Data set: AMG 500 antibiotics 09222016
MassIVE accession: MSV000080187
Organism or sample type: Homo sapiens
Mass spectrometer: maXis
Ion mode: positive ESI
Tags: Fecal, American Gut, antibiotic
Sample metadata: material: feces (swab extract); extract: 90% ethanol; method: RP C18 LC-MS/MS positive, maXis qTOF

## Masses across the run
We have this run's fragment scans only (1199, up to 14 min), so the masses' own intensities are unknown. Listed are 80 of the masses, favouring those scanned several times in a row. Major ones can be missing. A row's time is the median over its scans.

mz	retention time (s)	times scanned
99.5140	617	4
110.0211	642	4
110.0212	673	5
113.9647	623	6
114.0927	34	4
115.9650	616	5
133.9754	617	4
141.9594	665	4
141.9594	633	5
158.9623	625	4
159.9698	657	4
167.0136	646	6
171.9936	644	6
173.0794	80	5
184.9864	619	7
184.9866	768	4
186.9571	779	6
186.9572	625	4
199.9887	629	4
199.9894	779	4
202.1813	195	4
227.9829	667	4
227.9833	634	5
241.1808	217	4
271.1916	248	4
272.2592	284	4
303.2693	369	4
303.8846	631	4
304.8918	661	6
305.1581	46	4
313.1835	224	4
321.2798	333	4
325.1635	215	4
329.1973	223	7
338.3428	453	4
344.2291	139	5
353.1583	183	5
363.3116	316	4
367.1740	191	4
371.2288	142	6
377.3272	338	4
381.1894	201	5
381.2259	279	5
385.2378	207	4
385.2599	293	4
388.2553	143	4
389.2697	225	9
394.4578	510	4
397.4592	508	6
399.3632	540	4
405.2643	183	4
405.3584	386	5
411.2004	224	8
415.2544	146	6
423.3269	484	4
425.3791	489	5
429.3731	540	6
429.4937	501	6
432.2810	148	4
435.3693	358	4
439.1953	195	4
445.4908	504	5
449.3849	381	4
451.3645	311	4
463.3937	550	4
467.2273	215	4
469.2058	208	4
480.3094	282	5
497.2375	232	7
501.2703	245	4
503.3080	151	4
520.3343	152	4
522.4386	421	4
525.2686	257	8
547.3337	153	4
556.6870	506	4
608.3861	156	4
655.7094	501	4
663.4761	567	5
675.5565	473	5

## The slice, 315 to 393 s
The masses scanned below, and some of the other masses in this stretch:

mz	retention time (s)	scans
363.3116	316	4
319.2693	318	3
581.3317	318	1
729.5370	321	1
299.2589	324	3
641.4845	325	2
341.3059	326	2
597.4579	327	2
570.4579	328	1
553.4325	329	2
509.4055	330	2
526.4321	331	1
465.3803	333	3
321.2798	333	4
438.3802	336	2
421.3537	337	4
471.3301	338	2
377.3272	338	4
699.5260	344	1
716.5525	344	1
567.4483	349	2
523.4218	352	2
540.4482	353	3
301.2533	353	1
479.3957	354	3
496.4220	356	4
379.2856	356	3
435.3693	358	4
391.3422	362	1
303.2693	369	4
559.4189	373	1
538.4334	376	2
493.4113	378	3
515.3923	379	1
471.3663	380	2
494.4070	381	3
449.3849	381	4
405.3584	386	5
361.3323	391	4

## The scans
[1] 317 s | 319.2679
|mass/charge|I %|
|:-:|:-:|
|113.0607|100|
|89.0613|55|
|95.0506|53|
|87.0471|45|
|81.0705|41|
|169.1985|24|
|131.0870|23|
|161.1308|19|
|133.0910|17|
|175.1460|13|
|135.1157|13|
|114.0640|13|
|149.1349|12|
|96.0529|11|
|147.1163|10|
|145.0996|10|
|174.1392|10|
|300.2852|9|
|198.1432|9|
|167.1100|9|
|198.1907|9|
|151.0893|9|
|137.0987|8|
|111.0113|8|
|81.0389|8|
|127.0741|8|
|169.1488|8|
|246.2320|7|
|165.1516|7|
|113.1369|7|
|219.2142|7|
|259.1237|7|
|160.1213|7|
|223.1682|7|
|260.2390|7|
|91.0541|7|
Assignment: Fragments with one fitting formula: 113.0607 C6H9O2+, 91.0541 C7H7+, 81.0705 C6H9+. Formula: undetermined. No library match.

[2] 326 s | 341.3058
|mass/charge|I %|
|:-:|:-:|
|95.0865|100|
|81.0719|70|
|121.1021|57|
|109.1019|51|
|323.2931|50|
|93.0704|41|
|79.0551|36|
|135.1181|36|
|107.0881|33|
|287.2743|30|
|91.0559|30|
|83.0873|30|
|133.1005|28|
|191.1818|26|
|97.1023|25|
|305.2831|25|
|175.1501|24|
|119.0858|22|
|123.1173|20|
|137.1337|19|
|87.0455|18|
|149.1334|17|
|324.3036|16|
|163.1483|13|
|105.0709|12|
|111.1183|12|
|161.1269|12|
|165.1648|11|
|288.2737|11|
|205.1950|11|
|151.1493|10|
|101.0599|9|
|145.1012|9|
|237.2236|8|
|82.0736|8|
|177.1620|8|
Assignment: Ion C21H41O3+, likely [M+H]+ of C21H40O3; structure open. Confidence 0.89.
Fragment ions: m/z 79.0551 C6H7+ | m/z 93.0704 C7H9+ | m/z 95.0865 C7H11+ | m/z 101.0599 C5H9O2+ | m/z 109.1019 C8H13+ | m/z 119.0858 C9H11+ | m/z 121.1021 C9H13+ | m/z 123.1173 C9H15+ | m/z 133.1005 C10H13+ | m/z 145.1012 C11H13+ | m/z 149.1334 C11H17+ | m/z 163.1483 C12H19+ | m/z 287.2743 C21H35+ (loss of 3 H2O) | m/z 305.2831 C21H37O+ (loss of 2 H2O) | m/z 323.2931 C21H39O2+ (loss of H2O)

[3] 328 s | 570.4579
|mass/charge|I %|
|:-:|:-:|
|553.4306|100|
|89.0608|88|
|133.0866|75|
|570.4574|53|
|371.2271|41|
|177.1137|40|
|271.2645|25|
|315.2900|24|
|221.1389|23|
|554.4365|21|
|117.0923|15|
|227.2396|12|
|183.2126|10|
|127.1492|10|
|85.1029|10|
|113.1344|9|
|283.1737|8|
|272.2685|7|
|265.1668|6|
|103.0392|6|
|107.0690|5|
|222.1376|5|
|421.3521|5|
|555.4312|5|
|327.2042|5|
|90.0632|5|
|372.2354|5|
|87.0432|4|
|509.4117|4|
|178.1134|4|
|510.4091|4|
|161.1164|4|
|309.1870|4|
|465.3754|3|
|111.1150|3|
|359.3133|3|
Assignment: Ion formula C29H64NO9+; adduct and structure open. Confidence 0.97. Likely class: Organooxygen compounds.
Fragment ions: m/z 87.0432 C4H7O2+ | m/z 103.0392 C4H7O3+ | m/z 133.0866 C6H13O3+ | m/z 177.1137 C11H15NO+• | m/z 221.1389 C10H21O5+ | m/z 271.2645 C17H35O2+ | m/z 283.1737 C12H27O7+ | m/z 371.2271 C16H35O9+ (loss of C13H29N) | m/z 421.3521 C23H49O6+ (loss of C6H15NO3) | m/z 553.4306 C29H61O9+ (loss of NH3) | m/z 570.4574 precursor

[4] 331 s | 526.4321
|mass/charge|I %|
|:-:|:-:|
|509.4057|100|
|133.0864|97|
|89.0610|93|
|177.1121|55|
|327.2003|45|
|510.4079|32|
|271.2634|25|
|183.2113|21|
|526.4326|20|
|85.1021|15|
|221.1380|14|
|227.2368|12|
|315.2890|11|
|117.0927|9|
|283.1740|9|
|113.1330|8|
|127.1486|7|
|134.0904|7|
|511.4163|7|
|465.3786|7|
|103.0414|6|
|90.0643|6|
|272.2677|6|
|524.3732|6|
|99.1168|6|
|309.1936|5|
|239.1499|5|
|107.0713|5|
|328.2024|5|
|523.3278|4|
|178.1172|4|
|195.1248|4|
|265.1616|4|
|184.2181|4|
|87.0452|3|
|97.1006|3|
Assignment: Ion C27H60NO8+, likely [M+NH4]+ of C27H56O8; structure open. Confidence 0.97.
Structure candidates for C27H56O8 [M+NH4]+, most likely first: 0.23 CCCCCCCCCCCCCOCCOCCOCCOCCOCCOCCOCCO | 0.15 CC(C)CCCCCCCCCCOCCOCCOCCOCCOCCOCCOCCO | 0.62 not listed
Fragment ions: m/z 85.1021 C6H13+ | m/z 99.1168 C7H15+ | m/z 113.1330 C8H17+ | m/z 127.1486 C9H19+ | m/z 183.2113 C13H27+ | m/z 227.2368 C15H31O+ | m/z 239.1499 C10H23O6+ | m/z 271.2634 C17H35O2+ | m/z 283.1740 C12H27O7+ | m/z 327.2003 C14H31O8+ (loss of C13H29N) | m/z 465.3786 C25H53O7+ (loss of C2H7NO) | m/z 509.4057 C27H57O8+ (loss of NH3) | m/z 526.4326 precursor

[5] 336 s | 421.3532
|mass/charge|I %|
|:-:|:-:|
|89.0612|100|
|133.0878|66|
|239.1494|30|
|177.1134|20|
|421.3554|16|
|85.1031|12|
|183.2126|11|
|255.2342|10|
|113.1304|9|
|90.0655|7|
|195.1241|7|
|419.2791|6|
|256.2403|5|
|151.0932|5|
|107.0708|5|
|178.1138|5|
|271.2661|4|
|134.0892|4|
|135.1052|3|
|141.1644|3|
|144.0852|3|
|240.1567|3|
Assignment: Ion formula C23H49O6+; adduct and structure open. A better scan would help confirm this.

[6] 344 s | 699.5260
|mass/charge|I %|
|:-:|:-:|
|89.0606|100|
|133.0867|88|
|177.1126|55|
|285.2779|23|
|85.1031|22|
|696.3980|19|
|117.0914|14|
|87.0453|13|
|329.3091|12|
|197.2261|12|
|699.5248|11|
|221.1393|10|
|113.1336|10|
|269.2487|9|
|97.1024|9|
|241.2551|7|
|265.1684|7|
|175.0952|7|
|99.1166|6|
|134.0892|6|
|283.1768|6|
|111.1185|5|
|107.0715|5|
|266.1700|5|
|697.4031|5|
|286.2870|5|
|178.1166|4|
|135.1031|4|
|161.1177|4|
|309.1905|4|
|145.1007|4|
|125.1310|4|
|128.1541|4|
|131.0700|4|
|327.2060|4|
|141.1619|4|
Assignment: Ion C36H75O12+, likely [M+H]+ of C36H74O12; structure open. Confidence 0.93.
Structure candidates for C36H74O12 [M+H]+, most likely first: 0.47 CCCCCCCCCCCCCCOCCOCCOCCOCCOCCOCCOCCOCCOCCOCCOCCO | 0.53 not listed
Fragment ions: m/z 89.0606 C4H9O2+ | m/z 99.1166 C7H15+ | m/z 117.0914 C6H13O2+ | m/z 133.0867 C6H13O3+ | m/z 161.1177 C8H17O3+ | m/z 177.1126 C8H17O4+ | m/z 197.2261 C14H29+ | m/z 221.1393 C10H21O5+ | m/z 269.2487 C17H33O2+ | m/z 285.2779 C18H37O2+ | m/z 309.1905 C14H29O7+ | m/z 699.5248 precursor

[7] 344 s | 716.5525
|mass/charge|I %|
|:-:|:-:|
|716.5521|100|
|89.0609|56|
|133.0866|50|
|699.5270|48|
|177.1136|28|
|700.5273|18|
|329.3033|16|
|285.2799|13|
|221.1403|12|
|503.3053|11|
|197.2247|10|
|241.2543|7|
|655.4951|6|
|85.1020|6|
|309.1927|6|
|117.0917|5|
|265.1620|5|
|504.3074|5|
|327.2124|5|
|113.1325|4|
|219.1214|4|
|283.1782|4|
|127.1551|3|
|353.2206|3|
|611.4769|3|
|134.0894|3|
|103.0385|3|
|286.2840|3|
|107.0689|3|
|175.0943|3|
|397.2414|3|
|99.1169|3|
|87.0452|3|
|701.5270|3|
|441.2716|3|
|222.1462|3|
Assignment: Appears at about the same time as scan 6, and together they fit one molecule, C36H74O12, as [M+H]+ there and [M+NH4]+ here. So this ion is probably C36H78NO12+.
Fragment ions: m/z 85.1020 C6H13+ | m/z 99.1169 C7H15+ | m/z 103.0385 C4H7O3+ | m/z 113.1325 C8H17+ | m/z 117.0917 C6H13O2+ | m/z 133.0866 C6H13O3+ | m/z 177.1136 C11H15NO+• | m/z 219.1214 C10H19O5+ | m/z 221.1403 C13H19NO2+• | m/z 285.2799 C18H37O2+ | m/z 309.1927 C17H27NO4+• | m/z 327.2124 C25H27+ | m/z 329.3033 C20H41O3+ | m/z 503.3053 C22H47O12+ | m/z 655.4951 C34H71O11+ (loss of C2H7NO) | m/z 699.5270 C36H75O12+ (loss of NH3) | m/z 716.5521 precursor

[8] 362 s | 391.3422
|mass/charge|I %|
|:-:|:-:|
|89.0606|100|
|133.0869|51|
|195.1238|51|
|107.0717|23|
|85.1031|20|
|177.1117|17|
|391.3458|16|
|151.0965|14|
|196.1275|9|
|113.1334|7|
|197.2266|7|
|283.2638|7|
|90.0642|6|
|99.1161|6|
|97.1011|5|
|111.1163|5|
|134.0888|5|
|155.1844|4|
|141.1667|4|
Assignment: Ion C22H47O5+, likely [M+H]+ of C22H46O5; structure open. Confidence 0.99. Likely class: Organooxygen compounds.
Structure candidates for C22H46O5 [M+H]+, most likely first: 0.48 2-[2-[2-(2-tetradecoxyethoxy)ethoxy]ethoxy]ethanol, CCCCCCCCCCCCCCOCCOCCOCCOCCO | 0.52 not listed
Fragment ions: m/z 97.1011 C7H13+ | m/z 99.1161 C7H15+ | m/z 111.1163 C8H15+ | m/z 113.1334 C8H17+ | m/z 151.0965 C6H15O4+ | m/z 195.1238 C8H19O5+ (loss of C14H28) | m/z 197.2266 C14H29+ (loss of C8H18O5) | m/z 391.3458 precursor

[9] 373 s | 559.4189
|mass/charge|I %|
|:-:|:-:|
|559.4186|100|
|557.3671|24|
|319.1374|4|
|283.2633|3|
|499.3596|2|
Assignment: Best ion formula, uncertain: C29H60NaO8+. This ion alone may not settle the call.

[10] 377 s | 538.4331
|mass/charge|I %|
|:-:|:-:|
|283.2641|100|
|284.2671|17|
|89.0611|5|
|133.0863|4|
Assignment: [M+NH4]+ of C28H56O8; probably CCCCCCCCCCCCCCCC(=O)OCCOCCOCCOCCOCCOCCO or a near isomer. Confidence 0.72.
Fragment ions: m/z 283.2641 C18H35O2+

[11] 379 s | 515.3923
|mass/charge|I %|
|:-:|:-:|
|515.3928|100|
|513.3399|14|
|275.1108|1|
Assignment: Ion formula C27H56NaO7+; adduct and structure open. This ion alone may not settle the call.

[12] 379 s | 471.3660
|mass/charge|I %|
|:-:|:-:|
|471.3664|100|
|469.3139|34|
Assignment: Ion formula C25H52NaO6+; adduct and structure open. This ion alone may not settle the call.

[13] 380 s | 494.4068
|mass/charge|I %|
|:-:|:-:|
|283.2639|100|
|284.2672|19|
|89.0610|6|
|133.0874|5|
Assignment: Ion formula C26H56NO7+; adduct and structure open. Much of the strong signal is not assigned to this ion.

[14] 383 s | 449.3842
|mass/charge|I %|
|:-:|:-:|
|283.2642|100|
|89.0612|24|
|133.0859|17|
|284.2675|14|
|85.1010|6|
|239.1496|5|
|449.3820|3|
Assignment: Ion formula C25H53O6+; adduct and structure open. A better scan would help confirm this. Much of the strong signal is not assigned to this ion.

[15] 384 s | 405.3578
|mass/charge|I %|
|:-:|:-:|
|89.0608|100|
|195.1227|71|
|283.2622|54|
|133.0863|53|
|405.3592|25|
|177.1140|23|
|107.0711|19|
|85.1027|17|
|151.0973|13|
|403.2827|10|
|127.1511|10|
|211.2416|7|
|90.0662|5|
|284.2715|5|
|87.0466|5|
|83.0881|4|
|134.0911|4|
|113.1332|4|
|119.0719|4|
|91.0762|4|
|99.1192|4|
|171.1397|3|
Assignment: Best ion formula, uncertain: C23H49O5+. A better scan would help confirm this.

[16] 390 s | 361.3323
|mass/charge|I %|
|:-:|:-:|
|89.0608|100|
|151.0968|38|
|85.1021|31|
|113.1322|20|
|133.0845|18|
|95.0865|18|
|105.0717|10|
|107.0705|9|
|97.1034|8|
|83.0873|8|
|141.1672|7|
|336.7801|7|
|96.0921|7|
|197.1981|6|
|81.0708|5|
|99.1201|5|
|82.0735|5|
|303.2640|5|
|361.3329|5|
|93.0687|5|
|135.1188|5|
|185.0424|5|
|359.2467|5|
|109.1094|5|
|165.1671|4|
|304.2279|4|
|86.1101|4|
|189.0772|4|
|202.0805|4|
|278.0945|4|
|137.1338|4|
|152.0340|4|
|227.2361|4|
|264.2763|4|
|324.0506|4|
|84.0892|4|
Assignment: Ion formula C21H45O4+; adduct and structure open. A better scan would help confirm this.

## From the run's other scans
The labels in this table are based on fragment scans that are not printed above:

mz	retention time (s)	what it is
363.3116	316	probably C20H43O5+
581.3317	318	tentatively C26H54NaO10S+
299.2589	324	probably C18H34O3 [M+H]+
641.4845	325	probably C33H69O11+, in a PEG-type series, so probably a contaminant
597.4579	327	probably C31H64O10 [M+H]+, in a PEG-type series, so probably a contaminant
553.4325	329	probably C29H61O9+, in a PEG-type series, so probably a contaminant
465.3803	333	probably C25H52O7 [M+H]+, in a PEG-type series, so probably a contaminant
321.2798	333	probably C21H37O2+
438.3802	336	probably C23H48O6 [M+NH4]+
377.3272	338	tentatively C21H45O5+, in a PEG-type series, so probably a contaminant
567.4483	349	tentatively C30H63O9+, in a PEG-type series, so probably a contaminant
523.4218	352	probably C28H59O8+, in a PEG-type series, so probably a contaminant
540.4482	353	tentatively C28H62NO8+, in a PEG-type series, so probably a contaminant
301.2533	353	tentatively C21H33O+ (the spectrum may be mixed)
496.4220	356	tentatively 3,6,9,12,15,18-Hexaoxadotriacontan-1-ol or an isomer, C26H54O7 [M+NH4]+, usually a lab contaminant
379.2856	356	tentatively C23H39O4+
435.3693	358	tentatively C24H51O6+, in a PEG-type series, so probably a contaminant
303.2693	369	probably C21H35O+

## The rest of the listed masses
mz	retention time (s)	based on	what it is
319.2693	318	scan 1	unknown
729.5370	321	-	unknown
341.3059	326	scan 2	probably C21H40O3 [M+H]+
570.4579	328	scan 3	C29H64NO9+
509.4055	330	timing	probably [M+H]+ of the molecule that gives 526.4321 (C27H56O8)
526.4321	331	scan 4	probably C27H56O8 [M+NH4]+
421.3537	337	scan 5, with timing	probably [M+H]+ of the molecule that gives 438.3802 (C23H48O6)
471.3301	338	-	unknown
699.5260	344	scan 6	probably C36H74O12 [M+H]+
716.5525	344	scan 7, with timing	probably [M+NH4]+ of the molecule that gives 699.5260 (C36H74O12)
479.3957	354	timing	probably [M+H]+ of the molecule that gives 496.4220 (tentatively 3,6,9,12,15,18-Hexaoxadotriacontan-1-ol or an isomer), usually a lab contaminant
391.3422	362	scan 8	probably C22H46O5 [M+H]+, in a PEG-type series, so probably a contaminant
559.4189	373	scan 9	tentatively C29H60NaO8+, in a PEG-type series, so probably a contaminant
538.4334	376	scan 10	likely CCCCCCCCCCCCCCCC(=O)OCCOCCOCCOCCOCCOCCO or an isomer, C28H56O8 [M+NH4]+, usually a lab contaminant
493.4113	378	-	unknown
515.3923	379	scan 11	probably C27H56NaO7+, in a PEG-type series, so probably a contaminant
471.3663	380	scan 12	probably C25H52NaO6+, in a PEG-type series, so probably a contaminant
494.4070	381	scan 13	probably C26H56NO7+ (the spectrum may be mixed)
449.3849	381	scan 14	probably C25H53O6+ (the spectrum may be mixed)
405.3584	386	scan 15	tentatively C23H49O5+
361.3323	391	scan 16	probably C21H45O4+

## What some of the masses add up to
- At 331 s, 2 masses probably come from one molecule, C27H56O8: 526.4321 [M+NH4]+ and 509.4055 [M+H]+.
- At 336 s, 2 masses probably come from one molecule, C23H48O6: 438.3802 [M+NH4]+ and 421.3537 [M+H]+.
- At 344 s, 2 masses probably come from one molecule, C36H74O12: 699.5260 [M+H]+ and 716.5525 [M+NH4]+.
- At 356 s, 2 masses probably come from one molecule, tentatively 3,6,9,12,15,18-Hexaoxadotriacontan-1-ol or an isomer (C26H54O7), usually a lab contaminant: 496.4220 [M+NH4]+ and 479.3957 [M+H]+.